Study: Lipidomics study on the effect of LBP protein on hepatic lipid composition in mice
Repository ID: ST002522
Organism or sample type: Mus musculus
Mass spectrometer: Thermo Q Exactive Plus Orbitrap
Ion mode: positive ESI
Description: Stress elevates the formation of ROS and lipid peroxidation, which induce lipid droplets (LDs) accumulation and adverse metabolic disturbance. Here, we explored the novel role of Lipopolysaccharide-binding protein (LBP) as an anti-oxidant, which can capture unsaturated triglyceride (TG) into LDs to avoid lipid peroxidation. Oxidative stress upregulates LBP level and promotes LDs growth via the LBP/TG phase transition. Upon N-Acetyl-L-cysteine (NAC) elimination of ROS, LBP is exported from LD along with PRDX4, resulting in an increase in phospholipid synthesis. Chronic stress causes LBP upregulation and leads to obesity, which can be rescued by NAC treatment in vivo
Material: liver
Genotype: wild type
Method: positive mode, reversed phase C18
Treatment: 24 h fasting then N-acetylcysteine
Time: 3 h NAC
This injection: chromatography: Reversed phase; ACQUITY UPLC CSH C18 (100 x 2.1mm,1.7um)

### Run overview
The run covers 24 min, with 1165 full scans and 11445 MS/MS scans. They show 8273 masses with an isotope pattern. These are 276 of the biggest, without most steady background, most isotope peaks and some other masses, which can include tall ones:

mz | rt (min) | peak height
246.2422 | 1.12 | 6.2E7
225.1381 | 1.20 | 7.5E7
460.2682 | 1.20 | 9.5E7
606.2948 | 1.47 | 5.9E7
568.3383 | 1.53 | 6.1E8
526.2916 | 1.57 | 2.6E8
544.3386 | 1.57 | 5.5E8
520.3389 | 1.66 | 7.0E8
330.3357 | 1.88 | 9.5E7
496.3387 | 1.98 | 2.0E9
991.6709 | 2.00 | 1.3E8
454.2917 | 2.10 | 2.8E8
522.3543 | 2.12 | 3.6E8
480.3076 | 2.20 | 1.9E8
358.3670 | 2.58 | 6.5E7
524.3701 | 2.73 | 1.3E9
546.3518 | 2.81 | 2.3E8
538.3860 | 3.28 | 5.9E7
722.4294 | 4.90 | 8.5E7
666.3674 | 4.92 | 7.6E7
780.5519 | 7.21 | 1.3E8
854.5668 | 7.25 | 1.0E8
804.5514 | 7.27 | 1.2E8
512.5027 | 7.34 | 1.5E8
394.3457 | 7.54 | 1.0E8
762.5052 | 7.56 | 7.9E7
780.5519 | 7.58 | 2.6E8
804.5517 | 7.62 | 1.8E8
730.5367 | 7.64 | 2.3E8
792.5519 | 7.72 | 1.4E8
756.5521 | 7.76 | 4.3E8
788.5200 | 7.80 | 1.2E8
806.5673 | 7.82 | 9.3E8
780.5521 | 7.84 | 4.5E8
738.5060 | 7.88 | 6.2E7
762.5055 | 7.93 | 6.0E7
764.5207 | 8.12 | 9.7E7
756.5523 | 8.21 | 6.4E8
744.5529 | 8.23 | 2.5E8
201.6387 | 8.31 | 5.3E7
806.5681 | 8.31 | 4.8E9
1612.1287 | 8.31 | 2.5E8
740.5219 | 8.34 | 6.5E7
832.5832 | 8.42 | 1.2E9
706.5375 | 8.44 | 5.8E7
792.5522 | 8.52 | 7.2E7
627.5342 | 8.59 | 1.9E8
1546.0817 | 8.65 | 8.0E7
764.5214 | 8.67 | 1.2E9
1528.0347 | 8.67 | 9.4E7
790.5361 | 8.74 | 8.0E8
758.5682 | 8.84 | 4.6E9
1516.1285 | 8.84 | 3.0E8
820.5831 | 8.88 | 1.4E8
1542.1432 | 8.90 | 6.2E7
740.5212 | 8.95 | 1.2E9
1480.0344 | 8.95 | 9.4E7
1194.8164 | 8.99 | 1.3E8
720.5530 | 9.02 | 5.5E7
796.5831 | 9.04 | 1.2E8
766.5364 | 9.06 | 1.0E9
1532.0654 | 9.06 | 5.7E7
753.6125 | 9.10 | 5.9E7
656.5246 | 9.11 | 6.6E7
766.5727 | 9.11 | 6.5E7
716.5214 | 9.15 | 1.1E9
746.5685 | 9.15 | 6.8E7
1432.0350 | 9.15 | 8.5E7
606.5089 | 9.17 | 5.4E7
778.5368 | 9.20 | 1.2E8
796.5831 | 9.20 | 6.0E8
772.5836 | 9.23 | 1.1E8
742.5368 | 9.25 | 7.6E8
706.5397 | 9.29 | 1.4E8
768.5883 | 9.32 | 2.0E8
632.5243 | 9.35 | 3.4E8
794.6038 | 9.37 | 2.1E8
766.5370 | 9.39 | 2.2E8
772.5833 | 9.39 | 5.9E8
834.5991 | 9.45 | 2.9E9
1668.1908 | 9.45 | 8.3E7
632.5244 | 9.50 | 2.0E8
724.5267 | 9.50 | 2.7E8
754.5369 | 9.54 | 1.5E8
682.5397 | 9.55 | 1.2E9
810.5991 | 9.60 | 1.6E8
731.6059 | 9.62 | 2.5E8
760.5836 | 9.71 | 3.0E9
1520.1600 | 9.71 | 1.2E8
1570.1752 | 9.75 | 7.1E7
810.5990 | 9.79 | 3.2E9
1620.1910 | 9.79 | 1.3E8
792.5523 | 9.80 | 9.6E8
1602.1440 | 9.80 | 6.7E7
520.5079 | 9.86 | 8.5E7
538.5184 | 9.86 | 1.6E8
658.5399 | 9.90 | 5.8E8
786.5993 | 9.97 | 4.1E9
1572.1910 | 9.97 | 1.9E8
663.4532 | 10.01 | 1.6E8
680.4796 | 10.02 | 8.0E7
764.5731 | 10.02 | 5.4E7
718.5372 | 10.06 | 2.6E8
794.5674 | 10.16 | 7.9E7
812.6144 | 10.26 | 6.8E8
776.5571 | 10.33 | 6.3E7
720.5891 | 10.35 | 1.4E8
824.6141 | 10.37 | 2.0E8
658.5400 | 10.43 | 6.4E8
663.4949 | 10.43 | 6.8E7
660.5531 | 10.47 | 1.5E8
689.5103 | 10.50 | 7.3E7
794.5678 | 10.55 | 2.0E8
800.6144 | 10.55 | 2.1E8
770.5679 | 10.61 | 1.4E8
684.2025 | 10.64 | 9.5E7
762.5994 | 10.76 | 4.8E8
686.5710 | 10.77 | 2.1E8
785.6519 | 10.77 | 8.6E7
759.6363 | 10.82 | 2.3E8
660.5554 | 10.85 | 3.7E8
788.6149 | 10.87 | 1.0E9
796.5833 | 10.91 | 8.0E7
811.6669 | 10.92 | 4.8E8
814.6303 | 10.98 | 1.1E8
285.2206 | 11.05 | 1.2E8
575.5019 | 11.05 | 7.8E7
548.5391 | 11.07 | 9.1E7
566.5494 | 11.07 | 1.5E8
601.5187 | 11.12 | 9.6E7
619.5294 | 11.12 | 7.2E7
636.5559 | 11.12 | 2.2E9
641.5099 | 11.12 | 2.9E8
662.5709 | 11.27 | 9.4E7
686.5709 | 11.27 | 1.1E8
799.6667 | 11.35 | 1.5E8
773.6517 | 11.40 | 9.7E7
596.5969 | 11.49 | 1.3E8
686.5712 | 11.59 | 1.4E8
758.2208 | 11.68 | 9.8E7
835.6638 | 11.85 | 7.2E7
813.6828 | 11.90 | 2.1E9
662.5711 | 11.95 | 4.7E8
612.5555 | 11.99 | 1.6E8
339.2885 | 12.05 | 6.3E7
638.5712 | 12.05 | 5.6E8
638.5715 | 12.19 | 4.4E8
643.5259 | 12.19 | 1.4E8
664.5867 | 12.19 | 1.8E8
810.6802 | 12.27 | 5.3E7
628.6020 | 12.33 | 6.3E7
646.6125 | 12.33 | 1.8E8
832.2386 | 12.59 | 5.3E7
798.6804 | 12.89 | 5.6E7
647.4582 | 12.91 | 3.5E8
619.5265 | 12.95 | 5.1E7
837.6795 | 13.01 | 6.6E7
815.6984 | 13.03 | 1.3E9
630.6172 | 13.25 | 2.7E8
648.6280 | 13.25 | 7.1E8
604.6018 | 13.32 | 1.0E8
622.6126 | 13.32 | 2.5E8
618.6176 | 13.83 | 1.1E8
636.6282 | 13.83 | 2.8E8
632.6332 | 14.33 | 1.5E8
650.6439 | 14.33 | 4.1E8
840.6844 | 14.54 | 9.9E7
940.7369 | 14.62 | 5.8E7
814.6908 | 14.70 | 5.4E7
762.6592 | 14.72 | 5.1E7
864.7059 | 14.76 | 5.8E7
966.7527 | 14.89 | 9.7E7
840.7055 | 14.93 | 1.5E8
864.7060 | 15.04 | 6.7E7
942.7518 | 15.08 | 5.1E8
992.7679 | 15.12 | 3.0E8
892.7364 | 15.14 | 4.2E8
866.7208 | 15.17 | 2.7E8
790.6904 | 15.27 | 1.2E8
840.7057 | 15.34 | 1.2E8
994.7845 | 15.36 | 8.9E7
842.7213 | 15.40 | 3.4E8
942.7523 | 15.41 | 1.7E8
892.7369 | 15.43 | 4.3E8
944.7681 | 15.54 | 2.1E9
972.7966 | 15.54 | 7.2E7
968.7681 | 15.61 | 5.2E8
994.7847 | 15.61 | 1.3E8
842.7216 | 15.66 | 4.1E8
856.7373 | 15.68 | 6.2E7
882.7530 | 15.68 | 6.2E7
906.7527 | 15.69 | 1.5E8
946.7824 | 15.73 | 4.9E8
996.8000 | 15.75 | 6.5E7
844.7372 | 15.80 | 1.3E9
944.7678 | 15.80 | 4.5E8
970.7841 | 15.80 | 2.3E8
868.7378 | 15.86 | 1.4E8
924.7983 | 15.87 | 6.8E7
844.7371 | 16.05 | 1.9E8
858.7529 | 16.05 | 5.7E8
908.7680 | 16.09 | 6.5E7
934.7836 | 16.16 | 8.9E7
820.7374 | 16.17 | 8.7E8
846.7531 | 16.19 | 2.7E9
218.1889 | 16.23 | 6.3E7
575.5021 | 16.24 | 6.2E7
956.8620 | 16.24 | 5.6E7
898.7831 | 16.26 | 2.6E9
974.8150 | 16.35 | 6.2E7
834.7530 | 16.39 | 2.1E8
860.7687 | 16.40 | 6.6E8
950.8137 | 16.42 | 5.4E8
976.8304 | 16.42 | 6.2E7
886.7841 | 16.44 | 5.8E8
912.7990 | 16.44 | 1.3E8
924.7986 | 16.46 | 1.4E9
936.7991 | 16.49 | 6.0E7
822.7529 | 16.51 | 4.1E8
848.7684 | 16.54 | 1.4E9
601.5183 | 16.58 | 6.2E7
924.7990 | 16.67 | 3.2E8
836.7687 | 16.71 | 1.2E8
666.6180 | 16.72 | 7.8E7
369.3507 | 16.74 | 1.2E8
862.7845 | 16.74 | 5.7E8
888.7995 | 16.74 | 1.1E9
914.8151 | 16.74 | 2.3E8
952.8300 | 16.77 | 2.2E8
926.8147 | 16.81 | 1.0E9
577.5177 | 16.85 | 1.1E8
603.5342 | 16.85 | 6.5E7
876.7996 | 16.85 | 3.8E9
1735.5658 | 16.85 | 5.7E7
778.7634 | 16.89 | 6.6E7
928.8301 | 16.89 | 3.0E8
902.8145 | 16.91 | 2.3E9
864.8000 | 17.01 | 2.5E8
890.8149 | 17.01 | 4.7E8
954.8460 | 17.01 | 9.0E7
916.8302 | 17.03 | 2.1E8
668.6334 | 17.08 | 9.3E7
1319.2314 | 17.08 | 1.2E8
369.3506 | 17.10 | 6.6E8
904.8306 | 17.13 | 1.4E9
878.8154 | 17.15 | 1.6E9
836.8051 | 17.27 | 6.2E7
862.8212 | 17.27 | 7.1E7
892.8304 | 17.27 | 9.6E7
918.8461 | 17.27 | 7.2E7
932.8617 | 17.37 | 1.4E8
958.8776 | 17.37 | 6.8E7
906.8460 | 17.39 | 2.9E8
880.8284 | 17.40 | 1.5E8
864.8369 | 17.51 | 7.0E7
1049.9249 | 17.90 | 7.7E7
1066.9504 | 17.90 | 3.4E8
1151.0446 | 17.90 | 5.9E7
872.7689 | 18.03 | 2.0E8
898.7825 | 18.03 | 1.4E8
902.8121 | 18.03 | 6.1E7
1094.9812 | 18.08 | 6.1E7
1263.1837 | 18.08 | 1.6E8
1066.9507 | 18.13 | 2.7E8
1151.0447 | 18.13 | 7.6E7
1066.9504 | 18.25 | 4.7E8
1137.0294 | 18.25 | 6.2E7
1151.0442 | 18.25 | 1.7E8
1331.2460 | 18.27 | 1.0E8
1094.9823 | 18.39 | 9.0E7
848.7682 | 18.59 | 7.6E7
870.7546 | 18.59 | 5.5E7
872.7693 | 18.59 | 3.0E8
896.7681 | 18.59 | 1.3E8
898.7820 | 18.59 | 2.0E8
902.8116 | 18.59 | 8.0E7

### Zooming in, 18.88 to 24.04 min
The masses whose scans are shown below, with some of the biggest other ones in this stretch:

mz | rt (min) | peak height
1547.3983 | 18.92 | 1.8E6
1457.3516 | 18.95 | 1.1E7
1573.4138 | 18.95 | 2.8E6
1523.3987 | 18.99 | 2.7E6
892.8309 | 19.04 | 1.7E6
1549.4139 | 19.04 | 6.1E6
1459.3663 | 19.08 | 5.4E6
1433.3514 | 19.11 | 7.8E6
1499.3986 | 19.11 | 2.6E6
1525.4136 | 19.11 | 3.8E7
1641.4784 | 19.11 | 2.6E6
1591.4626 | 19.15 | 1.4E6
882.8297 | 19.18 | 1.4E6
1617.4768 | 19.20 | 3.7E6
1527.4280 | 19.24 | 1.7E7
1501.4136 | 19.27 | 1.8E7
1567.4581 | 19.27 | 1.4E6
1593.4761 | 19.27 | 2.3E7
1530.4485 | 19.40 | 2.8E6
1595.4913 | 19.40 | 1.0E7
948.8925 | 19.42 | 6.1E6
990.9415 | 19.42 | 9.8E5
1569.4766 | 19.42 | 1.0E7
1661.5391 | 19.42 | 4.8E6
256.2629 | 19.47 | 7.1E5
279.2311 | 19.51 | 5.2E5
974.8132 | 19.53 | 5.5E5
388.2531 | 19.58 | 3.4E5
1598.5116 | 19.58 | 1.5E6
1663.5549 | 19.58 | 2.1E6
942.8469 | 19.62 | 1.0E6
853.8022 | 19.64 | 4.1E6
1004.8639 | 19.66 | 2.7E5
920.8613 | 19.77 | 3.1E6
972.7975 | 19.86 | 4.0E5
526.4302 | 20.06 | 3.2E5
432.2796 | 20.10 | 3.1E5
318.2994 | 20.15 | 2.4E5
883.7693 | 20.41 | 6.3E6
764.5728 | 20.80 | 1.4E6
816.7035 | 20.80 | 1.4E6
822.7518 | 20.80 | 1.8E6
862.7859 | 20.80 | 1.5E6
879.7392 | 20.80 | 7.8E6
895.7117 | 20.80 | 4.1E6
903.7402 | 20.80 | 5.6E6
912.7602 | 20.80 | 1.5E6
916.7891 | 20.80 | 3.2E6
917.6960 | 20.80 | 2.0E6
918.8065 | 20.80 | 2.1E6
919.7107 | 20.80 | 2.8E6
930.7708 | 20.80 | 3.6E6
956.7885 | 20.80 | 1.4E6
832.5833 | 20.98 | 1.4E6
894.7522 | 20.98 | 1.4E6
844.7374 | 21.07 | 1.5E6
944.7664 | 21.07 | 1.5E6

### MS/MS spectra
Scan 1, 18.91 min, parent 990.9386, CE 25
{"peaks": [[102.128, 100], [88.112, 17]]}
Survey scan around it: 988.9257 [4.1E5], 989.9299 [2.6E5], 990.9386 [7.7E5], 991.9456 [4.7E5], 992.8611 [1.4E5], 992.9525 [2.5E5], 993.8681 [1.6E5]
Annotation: Small ions: 102.128 C6H16N+, 88.112 C5H14N+.

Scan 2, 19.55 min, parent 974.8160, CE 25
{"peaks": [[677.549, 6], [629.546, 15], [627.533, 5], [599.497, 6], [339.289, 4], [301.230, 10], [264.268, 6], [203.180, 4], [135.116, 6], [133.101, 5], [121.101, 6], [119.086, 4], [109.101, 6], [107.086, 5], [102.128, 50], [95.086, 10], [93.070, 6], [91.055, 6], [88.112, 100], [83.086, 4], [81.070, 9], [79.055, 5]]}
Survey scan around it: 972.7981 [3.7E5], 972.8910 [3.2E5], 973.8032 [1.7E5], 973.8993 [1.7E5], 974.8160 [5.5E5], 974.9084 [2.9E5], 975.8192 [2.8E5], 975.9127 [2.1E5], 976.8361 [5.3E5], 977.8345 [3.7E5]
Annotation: Tentative composition C61H109NNaO6+. This ion alone may not settle the call.

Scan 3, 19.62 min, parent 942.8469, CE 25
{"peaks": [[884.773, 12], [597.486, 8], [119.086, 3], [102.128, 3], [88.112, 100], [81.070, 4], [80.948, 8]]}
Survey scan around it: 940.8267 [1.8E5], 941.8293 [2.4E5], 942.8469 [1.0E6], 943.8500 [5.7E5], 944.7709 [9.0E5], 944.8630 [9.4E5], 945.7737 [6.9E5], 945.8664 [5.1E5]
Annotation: Tentative composition C60H112NO6+.

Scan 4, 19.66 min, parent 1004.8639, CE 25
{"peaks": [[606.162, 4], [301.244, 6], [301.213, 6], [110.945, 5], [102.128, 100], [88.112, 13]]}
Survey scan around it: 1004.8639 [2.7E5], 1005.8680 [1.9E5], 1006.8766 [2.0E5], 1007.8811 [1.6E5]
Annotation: Tentative composition C65H114NO6+.

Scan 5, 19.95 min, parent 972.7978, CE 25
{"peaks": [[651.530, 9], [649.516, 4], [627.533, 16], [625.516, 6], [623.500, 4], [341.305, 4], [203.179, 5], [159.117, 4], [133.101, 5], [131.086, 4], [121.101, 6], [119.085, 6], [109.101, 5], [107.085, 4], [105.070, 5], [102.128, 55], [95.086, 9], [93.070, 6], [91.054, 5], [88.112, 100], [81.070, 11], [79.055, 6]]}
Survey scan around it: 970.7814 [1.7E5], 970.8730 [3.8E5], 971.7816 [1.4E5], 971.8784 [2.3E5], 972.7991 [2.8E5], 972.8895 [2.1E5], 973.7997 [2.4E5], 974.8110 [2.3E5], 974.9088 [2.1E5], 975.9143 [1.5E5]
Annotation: Ion formula C61H107NNaO6+; adduct and structure open. This ion alone may not settle the call.

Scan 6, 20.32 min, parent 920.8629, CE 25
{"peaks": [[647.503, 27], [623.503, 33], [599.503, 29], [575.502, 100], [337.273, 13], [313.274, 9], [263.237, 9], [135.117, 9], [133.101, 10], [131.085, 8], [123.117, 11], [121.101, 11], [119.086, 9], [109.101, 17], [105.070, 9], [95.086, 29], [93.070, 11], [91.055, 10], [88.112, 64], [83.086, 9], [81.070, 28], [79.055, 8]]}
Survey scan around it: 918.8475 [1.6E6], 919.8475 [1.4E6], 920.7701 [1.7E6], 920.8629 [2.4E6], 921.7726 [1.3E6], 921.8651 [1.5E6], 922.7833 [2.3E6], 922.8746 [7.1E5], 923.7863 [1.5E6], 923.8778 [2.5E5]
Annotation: Peaks explained: 109.101 C8H13+, 95.086 C7H11+, 93.070 C7H9+, 81.070 C6H9+. Tentative composition C58H114NO6+.

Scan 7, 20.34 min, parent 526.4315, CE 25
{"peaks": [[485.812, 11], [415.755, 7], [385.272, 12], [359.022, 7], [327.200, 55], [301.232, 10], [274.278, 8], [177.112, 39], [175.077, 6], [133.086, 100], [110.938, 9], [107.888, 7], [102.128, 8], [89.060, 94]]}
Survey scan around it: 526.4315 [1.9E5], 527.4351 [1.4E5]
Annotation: Small ions: 102.128 C6H16N+, 89.060 C4H9O2+. Commonly read as 89.060 (polyethylene glycol unit), though other structures fit.

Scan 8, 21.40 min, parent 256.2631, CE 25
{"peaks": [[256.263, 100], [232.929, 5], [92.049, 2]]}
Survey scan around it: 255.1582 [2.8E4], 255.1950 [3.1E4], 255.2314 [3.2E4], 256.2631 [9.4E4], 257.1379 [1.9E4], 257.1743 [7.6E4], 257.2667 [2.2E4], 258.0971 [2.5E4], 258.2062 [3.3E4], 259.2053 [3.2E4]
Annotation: Tentative composition C16H34NO+. This ion alone may not settle the call.

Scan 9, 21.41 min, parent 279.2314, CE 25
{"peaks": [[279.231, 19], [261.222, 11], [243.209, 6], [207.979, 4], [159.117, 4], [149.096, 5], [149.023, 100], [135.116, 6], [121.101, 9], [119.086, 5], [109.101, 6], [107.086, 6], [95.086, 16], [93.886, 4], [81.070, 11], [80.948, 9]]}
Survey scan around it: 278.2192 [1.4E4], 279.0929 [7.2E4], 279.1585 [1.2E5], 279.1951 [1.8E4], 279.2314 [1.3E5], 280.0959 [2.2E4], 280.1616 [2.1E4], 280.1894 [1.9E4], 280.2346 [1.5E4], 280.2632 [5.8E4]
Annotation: Assigned ions: 261.222 C18H29O+, 121.101 C9H13+, 109.101 C8H13+, 107.086 C8H11+, 95.086 C7H11+, 81.070 C6H9+. Ion formula C18H31O2+; adduct and structure open. The spectrum may be mixed.

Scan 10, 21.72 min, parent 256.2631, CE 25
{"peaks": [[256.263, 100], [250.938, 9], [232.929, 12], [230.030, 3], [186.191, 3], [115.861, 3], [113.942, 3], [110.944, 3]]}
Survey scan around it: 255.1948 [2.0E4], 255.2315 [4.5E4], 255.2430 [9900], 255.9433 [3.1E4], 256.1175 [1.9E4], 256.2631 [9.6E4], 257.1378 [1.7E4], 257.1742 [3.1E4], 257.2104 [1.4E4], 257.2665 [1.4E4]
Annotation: Tentative composition C16H34NO+. This ion alone may not settle the call.

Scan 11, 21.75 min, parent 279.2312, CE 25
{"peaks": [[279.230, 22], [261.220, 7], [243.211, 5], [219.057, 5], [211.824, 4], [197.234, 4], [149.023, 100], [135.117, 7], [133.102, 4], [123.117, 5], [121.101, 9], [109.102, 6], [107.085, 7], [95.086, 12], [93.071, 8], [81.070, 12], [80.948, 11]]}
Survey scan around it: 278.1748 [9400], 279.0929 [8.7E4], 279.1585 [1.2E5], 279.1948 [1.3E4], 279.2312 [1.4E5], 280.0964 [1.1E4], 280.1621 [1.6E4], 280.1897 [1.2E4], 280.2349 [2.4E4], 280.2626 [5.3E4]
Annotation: Assigned product ions: 121.101 C9H13+, 95.086 C7H11+, 93.071 C7H9+, 81.070 C6H9+. Ion formula C18H31O2+; adduct and structure open. The spectrum may be mixed.

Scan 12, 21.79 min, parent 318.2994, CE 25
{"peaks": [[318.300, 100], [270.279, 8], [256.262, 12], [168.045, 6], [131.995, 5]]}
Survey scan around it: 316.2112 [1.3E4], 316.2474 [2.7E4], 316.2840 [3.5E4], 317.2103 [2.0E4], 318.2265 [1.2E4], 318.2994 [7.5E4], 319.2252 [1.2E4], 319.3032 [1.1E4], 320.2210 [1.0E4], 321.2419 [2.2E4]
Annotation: Ion formula C18H40NO3+; adduct and structure open.

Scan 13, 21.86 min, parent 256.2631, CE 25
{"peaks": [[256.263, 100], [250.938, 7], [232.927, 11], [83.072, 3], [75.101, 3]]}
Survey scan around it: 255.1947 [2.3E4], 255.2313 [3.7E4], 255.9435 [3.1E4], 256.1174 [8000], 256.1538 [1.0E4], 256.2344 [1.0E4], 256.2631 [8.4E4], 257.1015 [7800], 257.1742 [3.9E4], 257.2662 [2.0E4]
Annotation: Tentative composition C16H34NO+.

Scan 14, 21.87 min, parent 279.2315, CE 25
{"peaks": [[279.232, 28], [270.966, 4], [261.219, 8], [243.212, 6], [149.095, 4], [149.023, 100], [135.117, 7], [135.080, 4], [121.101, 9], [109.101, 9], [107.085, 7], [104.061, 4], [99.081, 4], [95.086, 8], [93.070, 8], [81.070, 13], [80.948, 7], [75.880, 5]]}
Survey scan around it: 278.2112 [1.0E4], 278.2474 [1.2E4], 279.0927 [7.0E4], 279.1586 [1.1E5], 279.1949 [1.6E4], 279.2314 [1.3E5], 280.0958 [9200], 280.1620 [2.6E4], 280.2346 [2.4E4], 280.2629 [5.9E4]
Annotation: Peaks explained: 121.101 C9H13+, 109.101 C8H13+, 95.086 C7H11+, 81.070 C6H9+. Ion formula C18H31O2+; adduct and structure open. The spectrum may be mixed.

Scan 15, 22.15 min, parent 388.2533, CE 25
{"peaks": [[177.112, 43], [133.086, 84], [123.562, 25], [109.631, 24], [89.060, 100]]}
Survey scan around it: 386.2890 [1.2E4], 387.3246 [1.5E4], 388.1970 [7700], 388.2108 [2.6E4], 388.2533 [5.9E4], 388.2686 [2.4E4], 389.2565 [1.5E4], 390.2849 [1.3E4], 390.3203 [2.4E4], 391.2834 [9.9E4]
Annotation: Fragments: 177.112 C8H17O4+, 133.086 C6H13O3+, 89.060 C4H9O2+. [M+NH4]+ of C16H34O9: Octaethylene glycol, OCCOCCOCCOCCOCCOCCOCCOCCO, or an isomer much like it. Class: Organooxygen compounds.
Possible structures for C16H34O9 [M+NH4]+ (probability): Octaethylene glycol, OCCOCCOCCOCCOCCOCCOCCOCCO, p=0.46; other, p=0.54

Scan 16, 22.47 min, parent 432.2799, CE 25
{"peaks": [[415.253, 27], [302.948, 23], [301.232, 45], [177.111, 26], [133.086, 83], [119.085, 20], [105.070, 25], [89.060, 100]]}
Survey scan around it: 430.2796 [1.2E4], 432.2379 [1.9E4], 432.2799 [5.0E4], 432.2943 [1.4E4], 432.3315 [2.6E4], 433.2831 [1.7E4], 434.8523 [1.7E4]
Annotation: Fragments: 415.253 C18H39O10+, 133.086 C6H13O3+, 89.060 C4H9O2+. [M+NH4]+ of C18H38O10; probably Nonaethylene glycol, OCCOCCOCCOCCOCCOCCOCCOCCOCCO or a near isomer. Class: Organooxygen compounds. The spectrum may be mixed.
Possible structures for C18H38O10 [M+NH4]+ (probability): Nonaethylene glycol, OCCOCCOCCOCCOCCOCCOCCOCCOCCO, p=0.42; other, p=0.58

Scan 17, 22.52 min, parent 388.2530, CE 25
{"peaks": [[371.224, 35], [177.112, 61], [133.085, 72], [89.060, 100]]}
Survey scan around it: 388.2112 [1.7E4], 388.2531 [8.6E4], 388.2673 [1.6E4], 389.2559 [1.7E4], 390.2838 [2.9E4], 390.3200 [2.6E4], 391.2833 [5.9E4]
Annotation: Peaks explained: 177.112 C8H17O4+, 89.060 C4H9O2+. [M+NH4]+ of C16H34O9: Octaethylene glycol, OCCOCCOCCOCCOCCOCCOCCOCCO, or an isomer much like it. Class: Organooxygen compounds.
Possible structures for C16H34O9 [M+NH4]+ (probability): Octaethylene glycol, OCCOCCOCCOCCOCCOCCOCCOCCO, p=0.45; other, p=0.55

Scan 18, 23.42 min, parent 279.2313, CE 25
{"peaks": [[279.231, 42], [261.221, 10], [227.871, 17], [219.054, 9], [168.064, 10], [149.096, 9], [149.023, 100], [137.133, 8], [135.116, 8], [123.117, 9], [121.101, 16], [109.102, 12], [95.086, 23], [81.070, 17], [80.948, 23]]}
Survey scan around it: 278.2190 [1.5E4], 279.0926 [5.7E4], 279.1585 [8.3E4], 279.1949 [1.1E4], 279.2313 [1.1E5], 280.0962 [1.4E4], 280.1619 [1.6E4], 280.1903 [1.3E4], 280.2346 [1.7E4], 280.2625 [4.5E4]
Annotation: Fragments: 261.221 C18H29O+, 149.096 C10H13O+, 121.101 C9H13+, 109.102 C8H13+, 95.086 C7H11+, 81.070 C6H9+. Ion formula C18H31O2+; adduct and structure open. The spectrum may be mixed.

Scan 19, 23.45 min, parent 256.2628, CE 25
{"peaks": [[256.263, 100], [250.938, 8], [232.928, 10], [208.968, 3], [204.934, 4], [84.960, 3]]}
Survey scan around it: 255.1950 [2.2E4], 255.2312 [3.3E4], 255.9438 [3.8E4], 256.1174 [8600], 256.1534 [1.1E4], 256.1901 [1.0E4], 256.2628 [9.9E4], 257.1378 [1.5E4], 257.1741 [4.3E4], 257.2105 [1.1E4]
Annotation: Tentative composition C16H34NO+.

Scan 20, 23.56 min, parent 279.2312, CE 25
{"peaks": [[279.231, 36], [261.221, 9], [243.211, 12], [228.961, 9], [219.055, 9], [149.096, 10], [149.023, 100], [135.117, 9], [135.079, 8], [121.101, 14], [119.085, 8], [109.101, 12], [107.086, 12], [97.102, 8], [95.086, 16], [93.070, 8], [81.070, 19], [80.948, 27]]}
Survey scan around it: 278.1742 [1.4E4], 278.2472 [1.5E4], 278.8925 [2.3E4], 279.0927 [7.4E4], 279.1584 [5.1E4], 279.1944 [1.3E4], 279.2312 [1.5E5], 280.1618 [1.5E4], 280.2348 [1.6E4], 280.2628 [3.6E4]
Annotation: Ion formula C18H31O2+; adduct and structure open. The spectrum may be mixed.

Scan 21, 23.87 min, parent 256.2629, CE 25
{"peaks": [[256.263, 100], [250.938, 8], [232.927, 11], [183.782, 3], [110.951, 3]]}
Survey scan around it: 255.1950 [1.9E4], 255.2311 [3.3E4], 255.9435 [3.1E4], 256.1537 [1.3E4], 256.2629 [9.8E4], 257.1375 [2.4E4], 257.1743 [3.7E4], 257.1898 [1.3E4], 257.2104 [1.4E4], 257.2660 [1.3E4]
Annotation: Tentative composition C16H34NO+.

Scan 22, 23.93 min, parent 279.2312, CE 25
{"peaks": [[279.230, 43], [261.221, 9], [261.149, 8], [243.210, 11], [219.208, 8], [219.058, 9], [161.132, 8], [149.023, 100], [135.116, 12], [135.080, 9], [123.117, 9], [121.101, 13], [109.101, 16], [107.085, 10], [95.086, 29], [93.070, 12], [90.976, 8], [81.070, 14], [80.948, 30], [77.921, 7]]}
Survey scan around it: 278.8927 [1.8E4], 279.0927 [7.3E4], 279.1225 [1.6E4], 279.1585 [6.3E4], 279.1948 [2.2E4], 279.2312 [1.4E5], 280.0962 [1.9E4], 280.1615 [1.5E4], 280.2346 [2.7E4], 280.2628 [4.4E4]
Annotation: Assigned ions: 109.101 C8H13+, 95.086 C7H11+, 81.070 C6H9+. Ion formula C18H31O2+; adduct and structure open. The spectrum may be mixed.

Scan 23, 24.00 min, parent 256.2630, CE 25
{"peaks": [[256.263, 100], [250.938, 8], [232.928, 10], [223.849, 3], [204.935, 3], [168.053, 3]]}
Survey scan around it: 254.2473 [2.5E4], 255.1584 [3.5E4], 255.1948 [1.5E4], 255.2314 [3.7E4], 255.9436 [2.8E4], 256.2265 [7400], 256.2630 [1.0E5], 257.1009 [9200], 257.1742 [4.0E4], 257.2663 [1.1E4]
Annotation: Tentative composition C16H34NO+.

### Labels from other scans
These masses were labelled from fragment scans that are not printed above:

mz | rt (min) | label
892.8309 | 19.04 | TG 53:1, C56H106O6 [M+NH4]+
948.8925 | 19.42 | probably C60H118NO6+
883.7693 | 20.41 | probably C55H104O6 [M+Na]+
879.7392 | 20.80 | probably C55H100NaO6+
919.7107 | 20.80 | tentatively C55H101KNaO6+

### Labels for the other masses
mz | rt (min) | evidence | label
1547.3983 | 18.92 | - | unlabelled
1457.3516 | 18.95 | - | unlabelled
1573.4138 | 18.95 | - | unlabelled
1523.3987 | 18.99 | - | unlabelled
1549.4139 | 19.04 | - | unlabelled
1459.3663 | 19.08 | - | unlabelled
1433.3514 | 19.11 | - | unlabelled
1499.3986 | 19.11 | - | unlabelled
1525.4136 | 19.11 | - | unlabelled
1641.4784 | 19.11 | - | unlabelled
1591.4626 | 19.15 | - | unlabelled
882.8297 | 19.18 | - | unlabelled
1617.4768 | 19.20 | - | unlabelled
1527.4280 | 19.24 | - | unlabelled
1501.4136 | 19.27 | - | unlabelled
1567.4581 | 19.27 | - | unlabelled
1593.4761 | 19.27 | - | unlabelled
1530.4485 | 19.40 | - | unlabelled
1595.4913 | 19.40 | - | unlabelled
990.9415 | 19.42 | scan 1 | unlabelled
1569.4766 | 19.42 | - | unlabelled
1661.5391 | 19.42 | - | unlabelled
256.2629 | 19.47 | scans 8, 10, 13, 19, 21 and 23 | tentatively C16H34NO+
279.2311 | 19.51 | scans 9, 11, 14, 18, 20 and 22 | probably C18H31O2+ (the spectrum may be mixed)
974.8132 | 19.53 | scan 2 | tentatively C61H109NNaO6+
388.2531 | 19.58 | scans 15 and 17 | Octaethylene glycol or an isomer, C16H34O9 [M+NH4]+, usually a lab contaminant
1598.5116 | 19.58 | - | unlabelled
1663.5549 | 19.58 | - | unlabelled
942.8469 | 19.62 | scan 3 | tentatively C60H112NO6+
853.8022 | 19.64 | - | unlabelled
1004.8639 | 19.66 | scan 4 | tentatively C65H114NO6+
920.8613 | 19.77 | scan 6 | tentatively C58H114NO6+
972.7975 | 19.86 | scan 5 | probably C61H107NNaO6+
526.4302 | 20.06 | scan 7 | unlabelled
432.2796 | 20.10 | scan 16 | likely Nonaethylene glycol or an isomer, C18H38O10 [M+NH4]+ (the spectrum may be mixed), usually a lab contaminant
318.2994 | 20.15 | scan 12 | probably C18H40NO3+
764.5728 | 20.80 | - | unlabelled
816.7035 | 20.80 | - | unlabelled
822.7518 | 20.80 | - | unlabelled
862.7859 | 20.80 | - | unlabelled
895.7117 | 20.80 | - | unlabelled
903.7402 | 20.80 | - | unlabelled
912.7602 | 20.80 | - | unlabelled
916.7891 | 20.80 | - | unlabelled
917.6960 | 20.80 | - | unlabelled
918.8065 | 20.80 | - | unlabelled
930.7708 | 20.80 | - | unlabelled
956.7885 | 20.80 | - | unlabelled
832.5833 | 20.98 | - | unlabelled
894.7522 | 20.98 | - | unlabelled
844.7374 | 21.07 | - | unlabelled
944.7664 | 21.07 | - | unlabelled